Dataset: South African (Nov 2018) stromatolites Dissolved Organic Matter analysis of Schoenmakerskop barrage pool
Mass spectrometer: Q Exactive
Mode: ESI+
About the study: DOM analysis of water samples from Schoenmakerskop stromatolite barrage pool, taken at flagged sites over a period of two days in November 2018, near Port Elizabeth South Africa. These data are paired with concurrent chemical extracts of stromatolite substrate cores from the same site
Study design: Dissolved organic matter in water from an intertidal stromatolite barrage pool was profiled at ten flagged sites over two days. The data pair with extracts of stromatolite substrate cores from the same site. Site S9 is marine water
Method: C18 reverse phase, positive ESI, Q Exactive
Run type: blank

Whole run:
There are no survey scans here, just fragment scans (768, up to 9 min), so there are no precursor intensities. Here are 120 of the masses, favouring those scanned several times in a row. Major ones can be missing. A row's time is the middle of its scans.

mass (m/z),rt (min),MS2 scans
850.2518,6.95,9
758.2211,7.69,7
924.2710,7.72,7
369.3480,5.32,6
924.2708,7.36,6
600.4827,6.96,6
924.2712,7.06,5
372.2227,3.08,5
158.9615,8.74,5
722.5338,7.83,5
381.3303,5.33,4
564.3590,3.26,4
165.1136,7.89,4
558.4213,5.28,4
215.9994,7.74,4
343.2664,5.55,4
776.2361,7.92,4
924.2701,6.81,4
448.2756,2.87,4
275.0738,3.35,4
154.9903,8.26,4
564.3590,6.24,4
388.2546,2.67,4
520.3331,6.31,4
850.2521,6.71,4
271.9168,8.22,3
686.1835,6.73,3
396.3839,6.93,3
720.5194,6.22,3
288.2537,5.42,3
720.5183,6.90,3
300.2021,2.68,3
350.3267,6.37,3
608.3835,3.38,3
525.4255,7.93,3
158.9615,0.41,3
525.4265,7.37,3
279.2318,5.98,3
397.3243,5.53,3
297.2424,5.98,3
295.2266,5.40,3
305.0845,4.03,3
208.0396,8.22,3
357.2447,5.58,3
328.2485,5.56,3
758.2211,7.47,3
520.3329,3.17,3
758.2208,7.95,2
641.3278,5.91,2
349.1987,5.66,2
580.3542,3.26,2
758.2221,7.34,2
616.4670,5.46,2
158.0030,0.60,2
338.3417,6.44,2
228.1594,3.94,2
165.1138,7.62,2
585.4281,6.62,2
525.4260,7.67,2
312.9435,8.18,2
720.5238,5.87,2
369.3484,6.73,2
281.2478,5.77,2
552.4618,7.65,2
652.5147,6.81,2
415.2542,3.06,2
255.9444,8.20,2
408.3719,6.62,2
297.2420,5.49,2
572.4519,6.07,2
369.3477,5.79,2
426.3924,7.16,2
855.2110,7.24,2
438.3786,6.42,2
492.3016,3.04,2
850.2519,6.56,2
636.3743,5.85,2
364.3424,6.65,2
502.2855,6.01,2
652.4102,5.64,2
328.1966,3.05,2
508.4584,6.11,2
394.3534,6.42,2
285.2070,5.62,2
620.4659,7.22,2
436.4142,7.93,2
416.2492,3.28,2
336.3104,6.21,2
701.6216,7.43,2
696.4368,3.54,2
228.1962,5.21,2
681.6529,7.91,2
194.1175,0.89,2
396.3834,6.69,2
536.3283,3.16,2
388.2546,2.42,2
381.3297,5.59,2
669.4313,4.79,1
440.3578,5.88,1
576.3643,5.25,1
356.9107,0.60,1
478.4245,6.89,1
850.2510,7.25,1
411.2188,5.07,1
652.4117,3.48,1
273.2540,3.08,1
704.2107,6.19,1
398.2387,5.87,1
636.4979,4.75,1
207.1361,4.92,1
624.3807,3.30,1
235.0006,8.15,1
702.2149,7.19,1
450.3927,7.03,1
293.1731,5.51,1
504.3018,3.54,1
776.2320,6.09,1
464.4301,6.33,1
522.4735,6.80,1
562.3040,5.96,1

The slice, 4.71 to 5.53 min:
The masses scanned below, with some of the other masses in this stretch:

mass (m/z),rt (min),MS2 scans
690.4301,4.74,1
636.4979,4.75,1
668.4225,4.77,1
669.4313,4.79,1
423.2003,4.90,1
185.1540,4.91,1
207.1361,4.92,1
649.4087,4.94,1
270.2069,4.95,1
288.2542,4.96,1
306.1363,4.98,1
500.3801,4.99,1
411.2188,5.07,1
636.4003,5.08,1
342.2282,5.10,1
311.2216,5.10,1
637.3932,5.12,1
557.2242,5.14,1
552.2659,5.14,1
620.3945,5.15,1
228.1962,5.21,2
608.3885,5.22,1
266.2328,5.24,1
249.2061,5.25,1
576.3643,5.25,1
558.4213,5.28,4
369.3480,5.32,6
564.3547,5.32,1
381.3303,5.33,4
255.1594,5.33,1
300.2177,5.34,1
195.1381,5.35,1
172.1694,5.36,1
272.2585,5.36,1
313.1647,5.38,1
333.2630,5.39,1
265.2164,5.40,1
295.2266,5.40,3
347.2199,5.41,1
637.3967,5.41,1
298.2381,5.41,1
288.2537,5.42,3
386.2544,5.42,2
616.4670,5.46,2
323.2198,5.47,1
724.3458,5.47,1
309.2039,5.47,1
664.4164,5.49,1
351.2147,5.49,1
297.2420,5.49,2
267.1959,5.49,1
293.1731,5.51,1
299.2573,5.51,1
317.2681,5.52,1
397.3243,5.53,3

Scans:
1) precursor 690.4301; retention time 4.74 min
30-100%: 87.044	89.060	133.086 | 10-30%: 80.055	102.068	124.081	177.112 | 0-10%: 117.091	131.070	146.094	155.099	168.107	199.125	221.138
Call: Small ions: 117.091 C6H13O2+, 89.060 C4H9O2+, 87.044 C4H7O2+. Possible markers: 89.060 (polyethylene glycol unit).

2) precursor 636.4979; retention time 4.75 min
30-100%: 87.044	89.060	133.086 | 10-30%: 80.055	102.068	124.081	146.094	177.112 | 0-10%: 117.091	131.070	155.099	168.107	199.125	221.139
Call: Small ions: 117.091 C6H13O2+, 89.060 C4H9O2+, 87.044 C4H7O2+. Possible markers: 89.060 (polyethylene glycol unit). Formula candidates: C34H71NO7P+, score 0.13.

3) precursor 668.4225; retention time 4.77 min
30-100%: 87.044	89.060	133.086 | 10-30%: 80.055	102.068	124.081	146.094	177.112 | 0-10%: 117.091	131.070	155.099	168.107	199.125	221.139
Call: Small ions: 131.070 C6H11O3+, 117.091 C6H13O2+, 89.060 C4H9O2+, 87.044 C4H7O2+. Possible markers: 89.060 (polyethylene glycol unit).

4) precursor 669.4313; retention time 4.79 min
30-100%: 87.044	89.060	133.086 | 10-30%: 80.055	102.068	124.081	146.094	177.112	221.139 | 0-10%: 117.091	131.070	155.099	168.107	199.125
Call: Small ions: 131.070 C6H11O3+, 117.091 C6H13O2+, 89.060 C4H9O2+, 87.044 C4H7O2+. Possible markers: 89.060 (polyethylene glycol unit).

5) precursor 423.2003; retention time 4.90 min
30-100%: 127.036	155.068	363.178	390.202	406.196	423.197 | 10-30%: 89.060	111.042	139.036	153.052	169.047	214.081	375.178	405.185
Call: Precursor loses C2H4O2 to 363.178. Small ions: 89.060 C4H9O2+. Possible markers: 89.060 (polyethylene glycol unit). Formula candidates: C20H32NaO8+, score 0.09.

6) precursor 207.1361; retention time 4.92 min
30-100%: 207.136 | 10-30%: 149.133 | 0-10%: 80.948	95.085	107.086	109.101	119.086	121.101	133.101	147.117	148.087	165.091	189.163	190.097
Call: Ion C11H20NaO2+, likely [M+Na]+ of C11H20O2; structure open. This ion alone may not settle the call.
Annotated peaks:
- m/z 95.085 C7H11+ (loss of C4H9NaO2)
- m/z 107.086 C8H11+
- m/z 109.101 C8H13+ (loss of C3H7NaO2)
- m/z 119.086 C9H11+
- m/z 121.101 C9H13+
- m/z 147.117 C11H15+
- m/z 149.133 C11H17+
- m/z 207.136 C11H20NaO2+ (precursor)

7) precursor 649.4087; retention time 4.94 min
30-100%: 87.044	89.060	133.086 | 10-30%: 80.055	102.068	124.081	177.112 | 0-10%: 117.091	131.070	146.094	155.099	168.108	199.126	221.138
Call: Small ions: 117.091 C6H13O2+, 89.060 C4H9O2+, 87.044 C4H7O2+. Possible markers: 89.060 (polyethylene glycol unit).

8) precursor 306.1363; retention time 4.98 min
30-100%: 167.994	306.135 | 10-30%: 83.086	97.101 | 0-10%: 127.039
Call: Tentative composition C17H24NS2+.
Annotated peaks:
- m/z 83.086 C6H11+
- m/z 97.101 C7H13+
- m/z 167.994 C7H6NS2+ (loss of C10H18)
- m/z 306.135 C17H24NS2+ (precursor)

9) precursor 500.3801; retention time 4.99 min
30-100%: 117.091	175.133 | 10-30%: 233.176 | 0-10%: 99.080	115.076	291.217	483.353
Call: [M+NH4]+ of C24H50O9, probably PPG (8), CC(O)COC(C)COC(C)COC(C)COC(C)COC(C)COC(C)COC(C)CO. Likely class: Organooxygen compounds.
Possible structures for C24H50O9 [M+NH4]+ (probability):
- 0.77 PPG (8), CC(O)COC(C)COC(C)COC(C)COC(C)COC(C)COC(C)COC(C)CO
- 0.05 OCCCOCCCOCCCOCCCOCCCOCCCOCCCOCCCO
- 0.04 CC(O)COC(C)COC(C)COC(C)COCC(C)OCC(C)OCC(C)OCC(C)O
- 0.14 none of these
Annotated peaks:
- m/z 99.080 C6H11O+
- m/z 115.076 C6H11O2+
- m/z 117.091 C6H13O2+
- m/z 175.133 C9H19O3+
- m/z 233.176 C12H25O4+
- m/z 483.353 C24H51O9+ (loss of NH3)

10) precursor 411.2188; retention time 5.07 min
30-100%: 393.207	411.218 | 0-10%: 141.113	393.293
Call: Precursor loses H2O to 393.207. Formula candidates: C23H28FN4O2+, score 0.77; C26H27N4O+, score 0.22. Top candidate: [M+H]+ of C23H27FN4O2. Assuming C23H28FN4O2+: assigned ions: 393.207 C23H26FN4O+, 141.113 C6H13N4+.

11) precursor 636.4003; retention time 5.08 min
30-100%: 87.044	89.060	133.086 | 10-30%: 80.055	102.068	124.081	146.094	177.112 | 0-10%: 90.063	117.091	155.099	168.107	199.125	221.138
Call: Small ions: 89.060 C4H9O2+, 87.044 C4H7O2+. Possible markers: 89.060 (polyethylene glycol unit). Formula candidates: C35H59NO7P+, score 0.10.

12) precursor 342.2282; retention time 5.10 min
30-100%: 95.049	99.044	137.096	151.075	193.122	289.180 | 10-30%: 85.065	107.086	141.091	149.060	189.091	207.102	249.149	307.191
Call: Tentative composition C18H32NO5+.
Annotated peaks:
- m/z 85.065 C5H9O+
- m/z 95.049 C6H7O+
- m/z 99.044 C5H7O2+
- m/z 107.086 C8H11+
- m/z 137.096 C9H13O+
- m/z 141.091 C8H13O2+
- m/z 149.060 C9H9O2+
- m/z 151.075 C9H11O2+ (loss of C9H21NO3)
- m/z 193.122 C12H17O2+ (loss of C6H15NO3)
- m/z 249.149 C15H21O3+
- m/z 289.180 C18H25O3+ (loss of 2 H2O + NH3)
- m/z 307.191 C18H27O4+ (loss of H2O + NH3)

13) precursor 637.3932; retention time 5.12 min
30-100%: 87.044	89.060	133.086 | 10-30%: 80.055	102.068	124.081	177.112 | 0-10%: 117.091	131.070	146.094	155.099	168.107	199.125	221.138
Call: Small ions: 89.060 C4H9O2+, 87.044 C4H7O2+. Possible markers: 89.060 (polyethylene glycol unit).

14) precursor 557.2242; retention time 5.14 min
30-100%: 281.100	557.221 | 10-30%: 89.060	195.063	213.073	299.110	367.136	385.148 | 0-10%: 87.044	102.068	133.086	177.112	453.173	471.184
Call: [M+Na]+ of C24H38O13, probably CC(O)CC(=O)OC(C)CC(=O)OC(C)CC(=O)OC(C)CC(=O)OC(C)CC(=O)OC(C)CC(=O)O. Likely class: Carboxylic acids and derivatives.
Possible structures for C24H38O13 [M+Na]+ (probability):
- 0.78 CC(O)CC(=O)OC(C)CC(=O)OC(C)CC(=O)OC(C)CC(=O)OC(C)CC(=O)OC(C)CC(=O)O
- 0.22 none of these
Annotated peaks:
- m/z 87.044 C4H7O2+
- m/z 89.060 C4H9O2+
- m/z 177.112 C8H17O4+
- m/z 195.063 C8H12NaO4+
- m/z 213.073 C8H14NaO5+
- m/z 281.100 C12H18NaO6+
- m/z 299.110 C12H20NaO7+
- m/z 367.136 C16H24NaO8+ (loss of C8H14O5)
- m/z 557.221 C24H38NaO13+ (precursor)

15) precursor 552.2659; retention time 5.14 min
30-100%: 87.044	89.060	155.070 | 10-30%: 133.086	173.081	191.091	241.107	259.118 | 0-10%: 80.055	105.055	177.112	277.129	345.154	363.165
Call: [M+NH4]+ of C24H38O13, probably CC(O)CC(=O)OC(C)CC(=O)OC(C)CC(=O)OC(C)CC(=O)OC(C)CC(=O)OC(C)CC(=O)O. Likely class: Carboxylic acids and derivatives.
Possible structures for C24H38O13 [M+NH4]+ (probability):
- 0.74 CC(O)CC(=O)OC(C)CC(=O)OC(C)CC(=O)OC(C)CC(=O)OC(C)CC(=O)OC(C)CC(=O)O
- 0.26 none of these
Annotated peaks:
- m/z 87.044 C4H7O2+
- m/z 89.060 C4H9O2+
- m/z 105.055 C4H9O3+
- m/z 155.070 C8H11O3+
- m/z 173.081 C8H13O4+
- m/z 177.112 C8H17O4+
- m/z 191.091 C8H15O5+
- m/z 241.107 C12H17O5+
- m/z 259.118 C12H19O6+
- m/z 277.129 C12H21O7+
- m/z 345.154 C16H25O8+
- m/z 363.165 C16H27O9+ (loss of C8H15NO4)

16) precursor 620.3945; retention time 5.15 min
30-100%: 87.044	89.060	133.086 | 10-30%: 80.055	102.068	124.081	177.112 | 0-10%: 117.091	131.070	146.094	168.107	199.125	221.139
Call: Small ions: 131.070 C6H11O3+, 89.060 C4H9O2+, 87.044 C4H7O2+. Possible markers: 89.060 (polyethylene glycol unit). Formula candidates: C31H59NO9P+, score 0.10.

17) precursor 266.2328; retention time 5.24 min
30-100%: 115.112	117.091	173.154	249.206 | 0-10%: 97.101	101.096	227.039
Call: [M+NH4]+ of C13H28O4, probably Tri(propylene glycol) butyl ether, CCCCOCC(C)OCC(C)OCC(C)O. Likely class: Organooxygen compounds.
Possible structures for C13H28O4 [M+NH4]+ (probability):
- 0.71 Tri(propylene glycol) butyl ether, CCCCOCC(C)OCC(C)OCC(C)O
- 0.08 3-[3-(3-butoxypropoxy)propoxy]propan-1-ol, CCCCOCCCOCCCOCCCO
- 0.21 none of these
Annotated peaks:
- m/z 97.101 C7H13+
- m/z 101.096 C6H13O+
- m/z 115.112 C7H15O+ from *C(C)COCCCC
- m/z 117.091 C6H13O2+ from *CC(C)OCC(C)O
- m/z 173.154 C10H21O2+ from *C(C)COC(C)COCCCC
- m/z 249.206 C13H29O4+ (loss of NH3)

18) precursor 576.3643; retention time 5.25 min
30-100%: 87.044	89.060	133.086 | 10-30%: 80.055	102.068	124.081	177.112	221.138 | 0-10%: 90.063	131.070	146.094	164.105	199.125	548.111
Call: Small ions: 131.070 C6H11O3+, 89.060 C4H9O2+, 87.044 C4H7O2+. Possible markers: 89.060 (polyethylene glycol unit).

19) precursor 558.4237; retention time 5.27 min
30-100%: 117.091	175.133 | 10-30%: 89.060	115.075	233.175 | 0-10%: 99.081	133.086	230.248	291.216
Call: [M+NH4]+ of C27H56O10; best candidate, uncertain: PPG (9), CC(O)COC(C)COC(C)COC(C)COC(C)COC(C)COC(C)COC(C)COC(C)CO. Likely class: Organooxygen compounds.
Possible structures for C27H56O10 [M+NH4]+ (probability):
- 0.66 PPG (9), CC(O)COC(C)COC(C)COC(C)COC(C)COC(C)COC(C)COC(C)COC(C)CO
- 0.34 none of these
Annotated peaks:
- m/z 89.060 C4H9O2+
- m/z 99.081 C6H11O+
- m/z 115.075 C6H11O2+
- m/z 117.091 C6H13O2+
- m/z 175.133 C9H19O3+
- m/z 230.248 C14H32NO+
- m/z 233.175 C12H25O4+
- m/z 291.216 C15H31O5+

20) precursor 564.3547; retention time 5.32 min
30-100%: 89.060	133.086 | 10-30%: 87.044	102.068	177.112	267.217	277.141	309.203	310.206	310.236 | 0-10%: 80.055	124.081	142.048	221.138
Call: Small ions: 89.060 C4H9O2+, 87.044 C4H7O2+. Possible markers: 89.060 (polyethylene glycol unit).

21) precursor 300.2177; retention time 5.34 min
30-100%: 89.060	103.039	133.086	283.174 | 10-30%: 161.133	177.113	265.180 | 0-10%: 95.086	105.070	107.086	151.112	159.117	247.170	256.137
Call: Tentative composition C16H30NO4+.
Possible structures for C16H26O4 [M+NH4]+ (probability):
- 0.19 CC12CC(O)C3C(C)(C)C(O)CCC3(C)C1CC(=O)O2
- 0.13 CC12CCC3C(C)(C)C(O)CC(O)C3(C)C1CC(=O)O2
- 0.07 CC1(C)CCCC2(C)C1C(O)CC1(C)OC(=O)CC12O
- 0.61 none of these
Annotated peaks:
- m/z 95.086 C7H11+
- m/z 103.039 C4H7O3+ (loss of C12H23NO)
- m/z 105.070 C8H9+
- m/z 107.086 C8H11+ (loss of C8H19NO4)
- m/z 151.112 C10H15O+ (loss of C6H15NO3)
- m/z 159.117 C12H15+
- m/z 161.133 C12H17+
- m/z 247.170 C16H23O2+ (loss of 2 H2O + NH3)
- m/z 265.180 C16H25O3+ (loss of H2O + NH3)

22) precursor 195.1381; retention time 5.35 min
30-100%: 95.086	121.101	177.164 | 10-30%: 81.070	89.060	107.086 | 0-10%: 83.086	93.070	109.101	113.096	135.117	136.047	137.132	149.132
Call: Ion formula C12H19O2+; adduct and structure open.
Annotated peaks:
- m/z 81.070 C6H9+ (loss of C6H10O2)
- m/z 83.086 C6H11+ (loss of C6H8O2)
- m/z 93.070 C7H9+ (loss of C5H10O2)
- m/z 95.086 C7H11+ (loss of C5H8O2)
- m/z 107.086 C8H11+ (loss of C4H8O2)
- m/z 109.101 C8H13+ (loss of C4H6O2)
- m/z 113.096 C7H13O+ (loss of C5H6O)
- m/z 121.101 C9H13+ (loss of C3H6O2)
- m/z 135.117 C10H15+ (loss of C2H4O2)
- m/z 137.132 C10H17+ (loss of C2H2O2)
- m/z 149.132 C11H17+ (loss of CH2O2)

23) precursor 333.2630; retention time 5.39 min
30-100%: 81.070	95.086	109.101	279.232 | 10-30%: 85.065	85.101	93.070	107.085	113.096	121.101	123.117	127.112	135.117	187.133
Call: Ion C18H37O5+, likely [M+H]+ of C18H36O5; structure open. Likely class: Fatty Acyls.
Possible structures for C18H36O5 [M+H]+ (probability):
- 0.09 9,11,12-trihydroxyoctadecanoic acid, CCCCCCC(O)C(O)CC(O)CCCCCCCC(=O)O
- 0.06 10,11,12-trihydroxyoctadecanoic acid, CCCCCCC(O)C(O)C(O)CCCCCCCCC(=O)O
- 0.05 9,10,12-trihydroxyoctadecanoic acid, CCCCCCC(O)CC(O)C(O)CCCCCCCC(=O)O
- 0.80 none of these
Annotated peaks:
- m/z 81.070 C6H9+
- m/z 85.065 C5H9O+
- m/z 85.101 C6H13+
- m/z 93.070 C7H9+
- m/z 95.086 C7H11+
- m/z 107.085 C8H11+
- m/z 109.101 C8H13+
- m/z 113.096 C7H13O+
- m/z 121.101 C9H13+
- m/z 123.117 C9H15+
- m/z 127.112 C8H15O+
- m/z 135.117 C10H15+
- m/z 187.133 C10H19O3+ (loss of C8H18O2)
- m/z 279.232 C18H31O2+ (loss of 3 H2O)

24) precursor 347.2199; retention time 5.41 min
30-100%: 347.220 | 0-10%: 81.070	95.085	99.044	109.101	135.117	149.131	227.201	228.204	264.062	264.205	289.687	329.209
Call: Tentative composition C19H32NaO4+.
Annotated peaks:
- m/z 81.070 C6H9+
- m/z 95.085 C7H11+
- m/z 99.044 C5H7O2+
- m/z 109.101 C8H13+
- m/z 135.117 C10H15+
- m/z 227.201 C14H27O2+ (loss of C5H5NaO2)
- m/z 329.209 C19H30NaO3+ (loss of H2O)
- m/z 347.220 C19H32NaO4+ (precursor)

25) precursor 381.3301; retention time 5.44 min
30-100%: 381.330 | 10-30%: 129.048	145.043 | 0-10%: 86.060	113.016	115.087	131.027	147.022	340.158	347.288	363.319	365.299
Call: Precursor loses H2O to 363.319. Small ions: 115.087 C5H11N2O+, 86.060 C4H8NO+.

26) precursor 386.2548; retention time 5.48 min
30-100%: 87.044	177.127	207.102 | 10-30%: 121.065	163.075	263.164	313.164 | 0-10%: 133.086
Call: [M+NH4]+ of C20H32O6, probably Cc1cc(CCC(=O)OCCOCCOCCO)cc(C(C)(C)C)c1O. Likely class: Benzene and substituted derivatives.
Possible structures for C20H32O6 [M+NH4]+ (probability):
- 0.80 Cc1cc(CCC(=O)OCCOCCOCCO)cc(C(C)(C)C)c1O
- 0.20 none of these
Annotated peaks:
- m/z 87.044 C4H7O2+
- m/z 121.065 C8H9O+
- m/z 163.075 C10H11O2+
- m/z 177.127 C12H17O+ from *Cc1cc(C)c(O)c(C(C)(C)C)c1
- m/z 207.102 C12H15O3+
- m/z 313.164 C16H25O6+ from *c1cc(CCC(=O)OCCOCCOCCO)cc(C)c1O

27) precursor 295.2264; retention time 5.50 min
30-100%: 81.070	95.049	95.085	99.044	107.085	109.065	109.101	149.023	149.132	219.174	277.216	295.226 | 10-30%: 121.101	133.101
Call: Ion formula C18H31O3+; adduct and structure open.
Annotated peaks:
- m/z 81.070 C6H9+
- m/z 95.049 C6H7O+
- m/z 95.085 C7H11+
- m/z 99.044 C5H7O2+ (loss of C13H24O)
- m/z 107.085 C8H11+ (loss of C10H20O3)
- m/z 109.065 C7H9O+ (loss of C11H22O2)
- m/z 109.101 C8H13+ (loss of C10H18O3)
- m/z 121.101 C9H13+ (loss of C9H18O3)
- m/z 149.132 C11H17+ (loss of C7H14O3)
- m/z 219.174 C15H23O+ (loss of C3H8O2)
- m/z 277.216 C18H29O2+ (loss of H2O)
- m/z 295.226 C18H31O3+ (precursor)

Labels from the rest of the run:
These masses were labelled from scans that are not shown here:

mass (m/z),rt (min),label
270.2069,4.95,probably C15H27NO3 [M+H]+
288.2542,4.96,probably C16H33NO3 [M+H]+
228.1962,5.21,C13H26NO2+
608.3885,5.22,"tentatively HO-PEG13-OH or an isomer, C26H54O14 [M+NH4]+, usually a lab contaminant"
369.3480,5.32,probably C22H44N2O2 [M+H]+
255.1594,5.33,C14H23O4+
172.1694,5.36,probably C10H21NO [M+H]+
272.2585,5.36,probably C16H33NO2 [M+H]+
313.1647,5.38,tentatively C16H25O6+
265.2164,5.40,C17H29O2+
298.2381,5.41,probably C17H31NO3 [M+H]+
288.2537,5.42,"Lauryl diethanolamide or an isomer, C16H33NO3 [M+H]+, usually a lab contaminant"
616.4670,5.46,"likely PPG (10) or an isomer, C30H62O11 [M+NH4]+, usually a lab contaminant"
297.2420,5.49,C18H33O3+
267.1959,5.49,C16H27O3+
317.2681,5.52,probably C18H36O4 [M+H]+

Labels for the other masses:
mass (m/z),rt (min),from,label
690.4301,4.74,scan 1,unknown
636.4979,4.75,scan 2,unknown
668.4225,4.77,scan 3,unknown
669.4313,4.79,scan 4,unknown
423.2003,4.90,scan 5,unknown
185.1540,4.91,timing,probably [M+H]+ of the molecule that gives 207.1361 (C11H20O2)
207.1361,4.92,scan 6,probably C11H20O2 [M+Na]+
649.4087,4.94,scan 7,unknown
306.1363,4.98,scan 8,tentatively C17H24NS2+
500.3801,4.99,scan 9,"likely PPG (8), C24H50O9 [M+NH4]+, usually a lab contaminant"
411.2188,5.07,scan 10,unknown
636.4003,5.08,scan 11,unknown
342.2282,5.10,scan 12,tentatively C18H32NO5+
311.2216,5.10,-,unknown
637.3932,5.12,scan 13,unknown
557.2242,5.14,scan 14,"likely CC(O)CC(=O)OC(C)CC(=O)OC(C)CC(=O)OC(C)CC(=O)OC(C)CC(=O)OC(C)CC(=O)O, C24H38O13 [M+Na]+, usually a lab contaminant"
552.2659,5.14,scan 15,"likely CC(O)CC(=O)OC(C)CC(=O)OC(C)CC(=O)OC(C)CC(=O)OC(C)CC(=O)OC(C)CC(=O)O, C24H38O13 [M+NH4]+, usually a lab contaminant"
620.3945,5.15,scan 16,unknown
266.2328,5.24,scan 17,"likely Tri(propylene glycol) butyl ether, C13H28O4 [M+NH4]+, usually a lab contaminant"
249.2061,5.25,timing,"probably [M+H]+ of the molecule that gives 266.2328 (likely Tri(propylene glycol) butyl ether), usually a lab contaminant"
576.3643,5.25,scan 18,unknown
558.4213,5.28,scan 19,"tentatively PPG (9), C27H56O10 [M+NH4]+, usually a lab contaminant"
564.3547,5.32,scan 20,unknown
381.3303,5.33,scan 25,unknown
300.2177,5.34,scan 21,tentatively C16H30NO4+
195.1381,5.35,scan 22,C12H19O2+
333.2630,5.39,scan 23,probably C18H36O5 [M+H]+
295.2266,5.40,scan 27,C18H31O3+
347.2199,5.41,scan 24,tentatively C19H32NaO4+
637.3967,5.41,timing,"probably [M+K]+ of the molecule that gives 616.4670 (likely PPG (10) or an isomer), usually a lab contaminant"
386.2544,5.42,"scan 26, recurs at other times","likely Cc1cc(CCC(=O)OCCOCCOCCO)cc(C(C)(C)C)c1O, C20H32O6 [M+NH4]+, usually a lab contaminant (perhaps background, or a peak's tail)"
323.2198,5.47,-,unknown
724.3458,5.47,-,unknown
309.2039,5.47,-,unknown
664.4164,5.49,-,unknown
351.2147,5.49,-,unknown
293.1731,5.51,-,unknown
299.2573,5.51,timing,probably [M+H-H2O]+ of the molecule that gives 317.2681 (C18H36O4)
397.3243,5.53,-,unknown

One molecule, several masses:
- At 4.92 min, 2 masses probably come from one molecule, C11H20O2: 207.1361 [M+Na]+ and 185.1540 [M+H]+.
- At 5.24 min, 2 masses probably come from one molecule, likely Tri(propylene glycol) butyl ether (C13H28O4), usually a lab contaminant: 266.2328 [M+NH4]+ and 249.2061 [M+H]+.
- At 5.46 min, 2 masses probably come from one molecule, likely PPG (10) or an isomer (C30H62O11), usually a lab contaminant: 616.4670 [M+NH4]+ and 637.3967 [M+K]+.
- At 5.52 min, 2 masses probably come from one molecule, C18H36O4: 317.2681 [M+H]+ and 299.2573 [M+H-H2O]+.